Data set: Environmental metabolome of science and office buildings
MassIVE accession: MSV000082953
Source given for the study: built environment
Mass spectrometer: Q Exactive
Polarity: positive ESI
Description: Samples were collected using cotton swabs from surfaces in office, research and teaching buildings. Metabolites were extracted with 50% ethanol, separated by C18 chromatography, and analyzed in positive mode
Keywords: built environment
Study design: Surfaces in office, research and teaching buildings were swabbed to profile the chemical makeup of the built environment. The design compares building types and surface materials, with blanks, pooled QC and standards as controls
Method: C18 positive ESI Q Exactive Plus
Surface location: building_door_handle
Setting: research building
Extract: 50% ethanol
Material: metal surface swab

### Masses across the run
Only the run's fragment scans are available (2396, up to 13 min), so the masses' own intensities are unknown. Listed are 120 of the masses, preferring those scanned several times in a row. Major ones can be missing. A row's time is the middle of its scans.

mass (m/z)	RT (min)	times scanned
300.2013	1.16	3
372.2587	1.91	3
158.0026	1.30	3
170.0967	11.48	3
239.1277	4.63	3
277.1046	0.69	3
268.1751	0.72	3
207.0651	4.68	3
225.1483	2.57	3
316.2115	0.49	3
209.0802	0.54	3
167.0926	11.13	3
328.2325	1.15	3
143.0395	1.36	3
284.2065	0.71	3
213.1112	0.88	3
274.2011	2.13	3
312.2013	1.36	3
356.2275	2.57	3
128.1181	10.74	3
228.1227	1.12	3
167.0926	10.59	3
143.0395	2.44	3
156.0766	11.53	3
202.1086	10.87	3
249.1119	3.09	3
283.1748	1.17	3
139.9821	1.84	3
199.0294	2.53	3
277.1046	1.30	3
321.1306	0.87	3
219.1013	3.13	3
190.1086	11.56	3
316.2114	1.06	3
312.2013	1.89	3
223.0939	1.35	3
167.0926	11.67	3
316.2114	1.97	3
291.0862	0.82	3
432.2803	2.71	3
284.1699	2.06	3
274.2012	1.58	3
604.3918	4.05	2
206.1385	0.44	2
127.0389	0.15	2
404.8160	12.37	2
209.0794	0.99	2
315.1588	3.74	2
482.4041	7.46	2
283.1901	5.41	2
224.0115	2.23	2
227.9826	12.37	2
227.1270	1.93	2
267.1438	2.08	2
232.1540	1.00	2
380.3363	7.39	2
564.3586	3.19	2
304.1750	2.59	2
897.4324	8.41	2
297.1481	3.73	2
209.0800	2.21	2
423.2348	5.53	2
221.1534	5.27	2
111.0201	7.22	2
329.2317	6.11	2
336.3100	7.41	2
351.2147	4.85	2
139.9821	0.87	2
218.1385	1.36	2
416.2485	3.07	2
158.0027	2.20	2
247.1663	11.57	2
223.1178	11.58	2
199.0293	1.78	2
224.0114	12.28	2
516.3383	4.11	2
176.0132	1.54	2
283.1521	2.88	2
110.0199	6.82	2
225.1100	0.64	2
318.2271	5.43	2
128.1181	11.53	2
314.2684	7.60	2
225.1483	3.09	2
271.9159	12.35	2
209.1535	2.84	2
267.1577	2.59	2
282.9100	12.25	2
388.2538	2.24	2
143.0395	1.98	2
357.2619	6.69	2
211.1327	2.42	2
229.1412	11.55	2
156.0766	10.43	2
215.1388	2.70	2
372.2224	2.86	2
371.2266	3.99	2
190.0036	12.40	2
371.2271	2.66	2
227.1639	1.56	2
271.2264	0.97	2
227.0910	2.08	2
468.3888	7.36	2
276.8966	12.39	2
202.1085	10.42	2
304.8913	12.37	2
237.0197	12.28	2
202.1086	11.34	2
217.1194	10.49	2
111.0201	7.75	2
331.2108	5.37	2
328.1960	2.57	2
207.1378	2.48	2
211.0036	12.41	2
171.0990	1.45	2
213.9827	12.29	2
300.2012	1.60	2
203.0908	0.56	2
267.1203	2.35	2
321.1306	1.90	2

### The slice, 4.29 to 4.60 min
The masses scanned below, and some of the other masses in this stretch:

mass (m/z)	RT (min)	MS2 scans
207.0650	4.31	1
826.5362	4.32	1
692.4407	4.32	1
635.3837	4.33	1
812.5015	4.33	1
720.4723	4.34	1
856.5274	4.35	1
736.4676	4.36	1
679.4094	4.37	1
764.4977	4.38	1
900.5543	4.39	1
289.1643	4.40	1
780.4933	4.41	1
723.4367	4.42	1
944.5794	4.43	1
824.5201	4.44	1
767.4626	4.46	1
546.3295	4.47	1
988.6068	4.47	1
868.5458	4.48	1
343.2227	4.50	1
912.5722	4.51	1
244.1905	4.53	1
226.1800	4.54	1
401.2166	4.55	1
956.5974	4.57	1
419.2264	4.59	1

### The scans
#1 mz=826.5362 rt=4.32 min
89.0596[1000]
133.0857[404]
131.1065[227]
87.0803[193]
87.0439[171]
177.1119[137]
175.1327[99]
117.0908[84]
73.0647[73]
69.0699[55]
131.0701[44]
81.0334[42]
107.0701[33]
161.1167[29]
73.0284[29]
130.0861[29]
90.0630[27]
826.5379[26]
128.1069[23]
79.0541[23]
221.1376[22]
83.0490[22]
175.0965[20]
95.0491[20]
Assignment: Fragments with one fitting formula: 131.1065 C7H15O2+, 117.0908 C6H13O2+, 89.0596 C4H9O2+, 87.0803 C5H11O+, 87.0439 C4H7O2+, 73.0647 C4H9O+, 69.0699 C5H9+. Commonly read as 89.0596 (polyethylene glycol unit), though other structures fit. No formula scored well. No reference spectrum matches.

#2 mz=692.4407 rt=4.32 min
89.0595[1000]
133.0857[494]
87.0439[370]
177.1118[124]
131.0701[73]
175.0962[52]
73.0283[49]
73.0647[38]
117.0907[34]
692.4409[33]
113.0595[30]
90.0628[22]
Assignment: C31H66NO15+; most likely C31H62O15 as [M+NH4]+. No structure assigned.
Annotated peaks:
  73.0283 C3H5O2+
  87.0439 C4H7O2+
  89.0595 C4H9O2+
  131.0701 C6H11O3+
  175.0962 C8H15O4+
  692.4409 precursor
Ranked candidates for C31H62O15 [M+NH4]+:
  C=CCOCCOCCOCCOCCOCCOCCOCCOCCOCCOCCOCCOCCOCCOCCO (0.26)
  CC(C)(C)OC(=O)CCOCCOCCOCCOCCOCCOCCOCCOCCOCCOCCOCCOCCO (0.20)
  COC(=O)CCOCCOCCOCCOCCOCCOCCOCCOCCOCCOCCOCCOCCOC(C)C (0.05)
  none of these (0.49)

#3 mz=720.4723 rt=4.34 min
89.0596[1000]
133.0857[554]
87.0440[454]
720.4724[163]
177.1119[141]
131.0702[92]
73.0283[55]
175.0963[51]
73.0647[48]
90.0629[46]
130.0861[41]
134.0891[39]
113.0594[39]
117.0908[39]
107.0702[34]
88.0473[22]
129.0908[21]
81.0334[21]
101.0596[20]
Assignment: Best ion formula, uncertain: C33H70NO15+.
Annotated peaks:
  73.0283 C3H5O2+
  73.0647 C4H9O+
  87.0440 C4H7O2+
  89.0596 C4H9O2+
  131.0702 C6H11O3+
  175.0963 C8H15O4+
  720.4724 precursor

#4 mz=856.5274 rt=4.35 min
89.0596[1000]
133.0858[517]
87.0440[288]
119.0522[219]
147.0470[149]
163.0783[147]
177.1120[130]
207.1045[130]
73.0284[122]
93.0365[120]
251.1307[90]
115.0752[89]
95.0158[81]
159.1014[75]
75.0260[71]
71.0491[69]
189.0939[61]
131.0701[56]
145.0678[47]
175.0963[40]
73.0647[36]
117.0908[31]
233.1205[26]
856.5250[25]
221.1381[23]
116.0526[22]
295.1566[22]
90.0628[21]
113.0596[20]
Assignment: Fragments with one fitting formula: 159.1014 C8H15O3+, 131.0701 C6H11O3+, 115.0752 C6H11O2+, 89.0596 C4H9O2+, 87.0440 C4H7O2+, 73.0284 C3H5O2+, 71.0491 C4H7O+. Commonly read as 89.0596 (polyethylene glycol unit), though other structures fit. No formula scored well. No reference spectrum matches.

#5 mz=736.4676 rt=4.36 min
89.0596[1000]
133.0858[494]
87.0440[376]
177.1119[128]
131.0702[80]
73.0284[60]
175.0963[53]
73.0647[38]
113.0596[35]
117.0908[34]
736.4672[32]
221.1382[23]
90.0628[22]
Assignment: C33H70NO16+; most likely C33H66O16 as [M+NH4]+. No structure assigned.
Annotated peaks:
  73.0284 C3H5O2+
  87.0440 C4H7O2+
  89.0596 C4H9O2+
  131.0702 C6H11O3+
  175.0963 C8H15O4+
  736.4672 precursor
Ranked candidates for C33H66O16 [M+NH4]+:
  C=CCOCCOCCOCCOCCOCCOCCOCCOCCOCCOCCOCCOCCOCCOCCOCCO (0.28)
  CC(C)(C)OC(=O)CCOCCOCCOCCOCCOCCOCCOCCOCCOCCOCCOCCOCCOCCO (0.08)
  OCCOCCOCCOCCOCCOCCOCCOCCOCCOCCOCCOCCOCCOCCOC1CCCCO1 (in silico) (0.04)
  none of these (0.60)

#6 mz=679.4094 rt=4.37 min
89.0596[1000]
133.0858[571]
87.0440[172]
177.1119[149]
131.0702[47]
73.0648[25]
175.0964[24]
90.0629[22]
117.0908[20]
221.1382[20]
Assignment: [M+H]+ of C30H62O16, probably HO-PEG15-OH, OCCOCCOCCOCCOCCOCCOCCOCCOCCOCCOCCOCCOCCOCCOCCO. Likely class: Organooxygen compounds.
Annotated peaks:
  87.0440 C4H7O2+
  89.0596 C4H9O2+ from *CCOCCO
  131.0702 C6H11O3+
Ranked candidates for C30H62O16 [M+H]+:
  HO-PEG15-OH, OCCOCCOCCOCCOCCOCCOCCOCCOCCOCCOCCOCCOCCOCCOCCO (0.86)
  none of these (0.14)

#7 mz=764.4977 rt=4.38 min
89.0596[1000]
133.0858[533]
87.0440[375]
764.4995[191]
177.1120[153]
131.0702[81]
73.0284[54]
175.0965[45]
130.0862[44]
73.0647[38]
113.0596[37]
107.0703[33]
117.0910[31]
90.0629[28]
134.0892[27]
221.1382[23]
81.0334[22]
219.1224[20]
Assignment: Fragments with one fitting formula: 131.0702 C6H11O3+, 89.0596 C4H9O2+, 87.0440 C4H7O2+, 73.0284 C3H5O2+. Commonly read as 89.0596 (polyethylene glycol unit), though other structures fit. No formula scored well. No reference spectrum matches.

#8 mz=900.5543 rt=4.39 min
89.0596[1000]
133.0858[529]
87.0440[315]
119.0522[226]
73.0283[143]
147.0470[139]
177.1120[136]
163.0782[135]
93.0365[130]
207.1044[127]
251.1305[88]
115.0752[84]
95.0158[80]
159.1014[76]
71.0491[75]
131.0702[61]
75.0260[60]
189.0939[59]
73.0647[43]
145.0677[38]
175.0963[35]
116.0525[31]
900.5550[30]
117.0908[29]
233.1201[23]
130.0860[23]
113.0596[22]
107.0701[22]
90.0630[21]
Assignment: Fragments with one fitting formula: 159.1014 C8H15O3+, 131.0702 C6H11O3+, 115.0752 C6H11O2+, 89.0596 C4H9O2+, 87.0440 C4H7O2+, 73.0283 C3H5O2+, 71.0491 C4H7O+. Commonly read as 89.0596 (polyethylene glycol unit), though other structures fit. No formula scored well. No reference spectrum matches.

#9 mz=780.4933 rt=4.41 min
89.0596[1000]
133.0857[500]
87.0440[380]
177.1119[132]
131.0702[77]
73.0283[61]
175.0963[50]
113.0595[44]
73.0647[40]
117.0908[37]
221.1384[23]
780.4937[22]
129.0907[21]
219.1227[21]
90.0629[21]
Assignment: C35H74NO17+; most likely C35H70O17 as [M+NH4]+. No structure assigned.
Annotated peaks:
  73.0283 C3H5O2+
  87.0440 C4H7O2+
  89.0596 C4H9O2+
  113.0595 C6H9O2+
  131.0702 C6H11O3+
  175.0963 C8H15O4+
  780.4937 precursor
Ranked candidates for C35H70O17 [M+NH4]+:
  C=CCOCCOCCOCCOCCOCCOCCOCCOCCOCCOCCOCCOCCOCCOCCOCCOCCO (0.31)
  none of these (0.69)

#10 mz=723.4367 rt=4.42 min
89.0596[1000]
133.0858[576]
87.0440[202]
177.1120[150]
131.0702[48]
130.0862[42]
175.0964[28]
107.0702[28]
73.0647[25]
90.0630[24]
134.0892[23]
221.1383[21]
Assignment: C32H66O17, seen as [M+H]+; assigned to HO-PEG16-OH, OCCOCCOCCOCCOCCOCCOCCOCCOCCOCCOCCOCCOCCOCCOCCOCCO. Likely class: Organooxygen compounds.
Annotated peaks:
  87.0440 C4H7O2+
  89.0596 C4H9O2+ from *CCOCCO
  131.0702 C6H11O3+
Ranked candidates for C32H66O17 [M+H]+:
  HO-PEG16-OH, OCCOCCOCCOCCOCCOCCOCCOCCOCCOCCOCCOCCOCCOCCOCCOCCO (0.95)
  none of these (0.05)

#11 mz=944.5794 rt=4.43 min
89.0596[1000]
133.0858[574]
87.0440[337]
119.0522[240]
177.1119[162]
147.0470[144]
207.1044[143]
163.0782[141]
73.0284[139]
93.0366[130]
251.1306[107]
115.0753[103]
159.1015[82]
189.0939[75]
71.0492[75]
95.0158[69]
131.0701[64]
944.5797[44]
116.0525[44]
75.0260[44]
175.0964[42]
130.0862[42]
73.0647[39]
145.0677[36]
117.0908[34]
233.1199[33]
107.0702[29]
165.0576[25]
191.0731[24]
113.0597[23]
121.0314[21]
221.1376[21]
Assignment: Fragments with one fitting formula: 159.1015 C8H15O3+, 131.0701 C6H11O3+, 115.0753 C6H11O2+, 89.0596 C4H9O2+, 87.0440 C4H7O2+, 73.0284 C3H5O2+, 71.0492 C4H7O+. Commonly read as 89.0596 (polyethylene glycol unit), though other structures fit. No formula scored well. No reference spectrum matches.

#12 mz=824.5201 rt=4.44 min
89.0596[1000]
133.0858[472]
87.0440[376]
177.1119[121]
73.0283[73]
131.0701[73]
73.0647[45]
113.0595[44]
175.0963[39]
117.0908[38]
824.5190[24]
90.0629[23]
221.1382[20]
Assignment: Best ion formula, uncertain: C37H78NO18+.
Annotated peaks:
  73.0283 C3H5O2+
  73.0647 C4H9O+
  87.0440 C4H7O2+
  89.0596 C4H9O2+
  113.0595 C6H9O2+
  131.0701 C6H11O3+
  824.5190 precursor

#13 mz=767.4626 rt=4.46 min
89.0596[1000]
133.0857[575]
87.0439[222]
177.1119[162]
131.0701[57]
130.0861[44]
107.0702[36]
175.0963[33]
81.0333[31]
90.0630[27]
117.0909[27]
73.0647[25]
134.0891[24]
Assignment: [M+H]+ of C34H70O18; probably HO-PEG17-OH, OCCOCCOCCOCCOCCOCCOCCOCCOCCOCCOCCOCCOCCOCCOCCOCCOCCO or a near isomer. Likely class: Organooxygen compounds.
Annotated peaks:
  87.0439 C4H7O2+
  89.0596 C4H9O2+
  131.0701 C6H11O3+
Ranked candidates for C34H70O18 [M+H]+:
  HO-PEG17-OH, OCCOCCOCCOCCOCCOCCOCCOCCOCCOCCOCCOCCOCCOCCOCCOCCOCCO (0.40)
  none of these (0.60)

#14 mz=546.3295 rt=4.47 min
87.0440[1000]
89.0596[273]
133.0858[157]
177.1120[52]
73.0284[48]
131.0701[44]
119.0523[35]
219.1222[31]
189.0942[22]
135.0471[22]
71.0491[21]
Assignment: Fragments with one fitting formula: 89.0596 C4H9O2+, 87.0440 C4H7O2+. Commonly read as 89.0596 (polyethylene glycol unit), though other structures fit. Tentative formulas, best first: C24H52NO10S+ 0.10. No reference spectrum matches.

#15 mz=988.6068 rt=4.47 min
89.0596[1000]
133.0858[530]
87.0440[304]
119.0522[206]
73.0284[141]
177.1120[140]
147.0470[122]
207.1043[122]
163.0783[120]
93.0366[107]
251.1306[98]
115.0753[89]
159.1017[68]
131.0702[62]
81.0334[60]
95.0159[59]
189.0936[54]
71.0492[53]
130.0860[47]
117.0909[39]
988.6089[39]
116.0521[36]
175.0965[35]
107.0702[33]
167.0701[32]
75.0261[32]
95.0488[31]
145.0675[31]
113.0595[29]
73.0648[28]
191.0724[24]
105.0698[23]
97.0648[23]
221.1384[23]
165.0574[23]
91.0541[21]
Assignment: Fragments with one fitting formula: 159.1017 C8H15O3+, 131.0702 C6H11O3+, 115.0753 C6H11O2+, 89.0596 C4H9O2+, 87.0440 C4H7O2+, 81.0334 C5H5O+, 73.0284 C3H5O2+, 71.0492 C4H7O+. Commonly read as 89.0596 (polyethylene glycol unit), though other structures fit. No formula scored well. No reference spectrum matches.

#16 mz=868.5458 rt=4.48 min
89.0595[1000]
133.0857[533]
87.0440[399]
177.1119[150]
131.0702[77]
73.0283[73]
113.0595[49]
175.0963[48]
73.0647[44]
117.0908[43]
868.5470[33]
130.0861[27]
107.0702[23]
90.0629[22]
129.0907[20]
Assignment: Best ion formula, uncertain: C39H82NO19+.
Annotated peaks:
  73.0283 C3H5O2+
  73.0647 C4H9O+
  87.0440 C4H7O2+
  89.0595 C4H9O2+
  113.0595 C6H9O2+
  117.0908 C6H13O2+
  131.0702 C6H11O3+
  175.0963 C8H15O4+
  868.5470 precursor
Ranked candidates for C39H78O19 [M+NH4]+:
  CC(C)(C)OC(=O)CCOCCOCCOCCOCCOCCOCCOCCOCCOCCOCCOCCOCCOCCOCCOCCOCCO (0.38)
  none of these (0.62)

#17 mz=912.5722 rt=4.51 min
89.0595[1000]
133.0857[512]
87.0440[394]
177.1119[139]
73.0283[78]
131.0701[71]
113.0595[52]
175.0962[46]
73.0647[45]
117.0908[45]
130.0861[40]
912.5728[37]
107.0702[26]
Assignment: Fragments with one fitting formula: 131.0701 C6H11O3+, 113.0595 C6H9O2+, 89.0595 C4H9O2+, 87.0440 C4H7O2+, 73.0283 C3H5O2+. Commonly read as 89.0595 (polyethylene glycol unit), though other structures fit. No formula scored well. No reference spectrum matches.

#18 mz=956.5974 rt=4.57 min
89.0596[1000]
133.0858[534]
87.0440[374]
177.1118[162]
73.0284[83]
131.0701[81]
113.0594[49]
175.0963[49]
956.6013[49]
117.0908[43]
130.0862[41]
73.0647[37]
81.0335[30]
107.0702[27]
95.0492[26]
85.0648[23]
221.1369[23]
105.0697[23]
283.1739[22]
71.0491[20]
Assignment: Fragments with one fitting formula: 131.0701 C6H11O3+, 89.0596 C4H9O2+, 87.0440 C4H7O2+, 73.0284 C3H5O2+. Commonly read as 89.0596 (polyethylene glycol unit), though other structures fit. No formula scored well. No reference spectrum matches.

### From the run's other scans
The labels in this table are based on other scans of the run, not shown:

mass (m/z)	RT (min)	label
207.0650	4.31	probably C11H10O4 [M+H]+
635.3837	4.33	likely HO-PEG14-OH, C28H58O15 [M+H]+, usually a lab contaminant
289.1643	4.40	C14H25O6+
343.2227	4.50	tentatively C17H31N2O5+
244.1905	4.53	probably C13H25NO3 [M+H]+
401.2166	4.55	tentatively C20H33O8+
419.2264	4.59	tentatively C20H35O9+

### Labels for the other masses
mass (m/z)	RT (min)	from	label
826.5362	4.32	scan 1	unassigned
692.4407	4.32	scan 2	probably C31H62O15 [M+NH4]+, in a PEG-type series, so probably a contaminant
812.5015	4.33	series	likely an ethoxylated polymer, one of a series with steps of C2H4O
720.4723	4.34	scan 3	tentatively C33H70NO15+, in a PEG-type series, so probably a contaminant
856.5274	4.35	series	likely an ethoxylated polymer, one of a series with steps of C2H4O
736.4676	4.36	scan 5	probably C33H66O16 [M+NH4]+, in a PEG-type series, so probably a contaminant
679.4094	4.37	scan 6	likely HO-PEG15-OH, C30H62O16 [M+H]+, usually a lab contaminant
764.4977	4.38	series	likely an ethoxylated polymer, one of a series with steps of C2H4O
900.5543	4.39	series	likely an ethoxylated polymer, one of a series with steps of C2H4O
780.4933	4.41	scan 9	probably C35H70O17 [M+NH4]+, in a PEG-type series, so probably a contaminant
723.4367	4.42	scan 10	HO-PEG16-OH, C32H66O17 [M+H]+, usually a lab contaminant
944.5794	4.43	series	likely an ethoxylated polymer, one of a series with steps of C2H4O
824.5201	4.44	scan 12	tentatively C37H78NO18+, in a PEG-type series, so probably a contaminant
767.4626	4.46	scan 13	likely HO-PEG17-OH or an isomer, C34H70O18 [M+H]+, usually a lab contaminant
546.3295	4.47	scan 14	unassigned
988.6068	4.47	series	likely an ethoxylated polymer, one of a series with steps of C2H4O
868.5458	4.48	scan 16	tentatively C39H82NO19+, in a PEG-type series, so probably a contaminant
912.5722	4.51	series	likely an ethoxylated polymer, one of a series with steps of C2H4O
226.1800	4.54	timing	probably [M+H-H2O]+ of the molecule that gives 244.1905 (C13H25NO3)
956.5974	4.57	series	likely an ethoxylated polymer, one of a series with steps of C2H4O

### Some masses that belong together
- At 4.53 min, 2 masses probably come from one molecule, C13H25NO3: 244.1905 [M+H]+ and 226.1800 [M+H-H2O]+.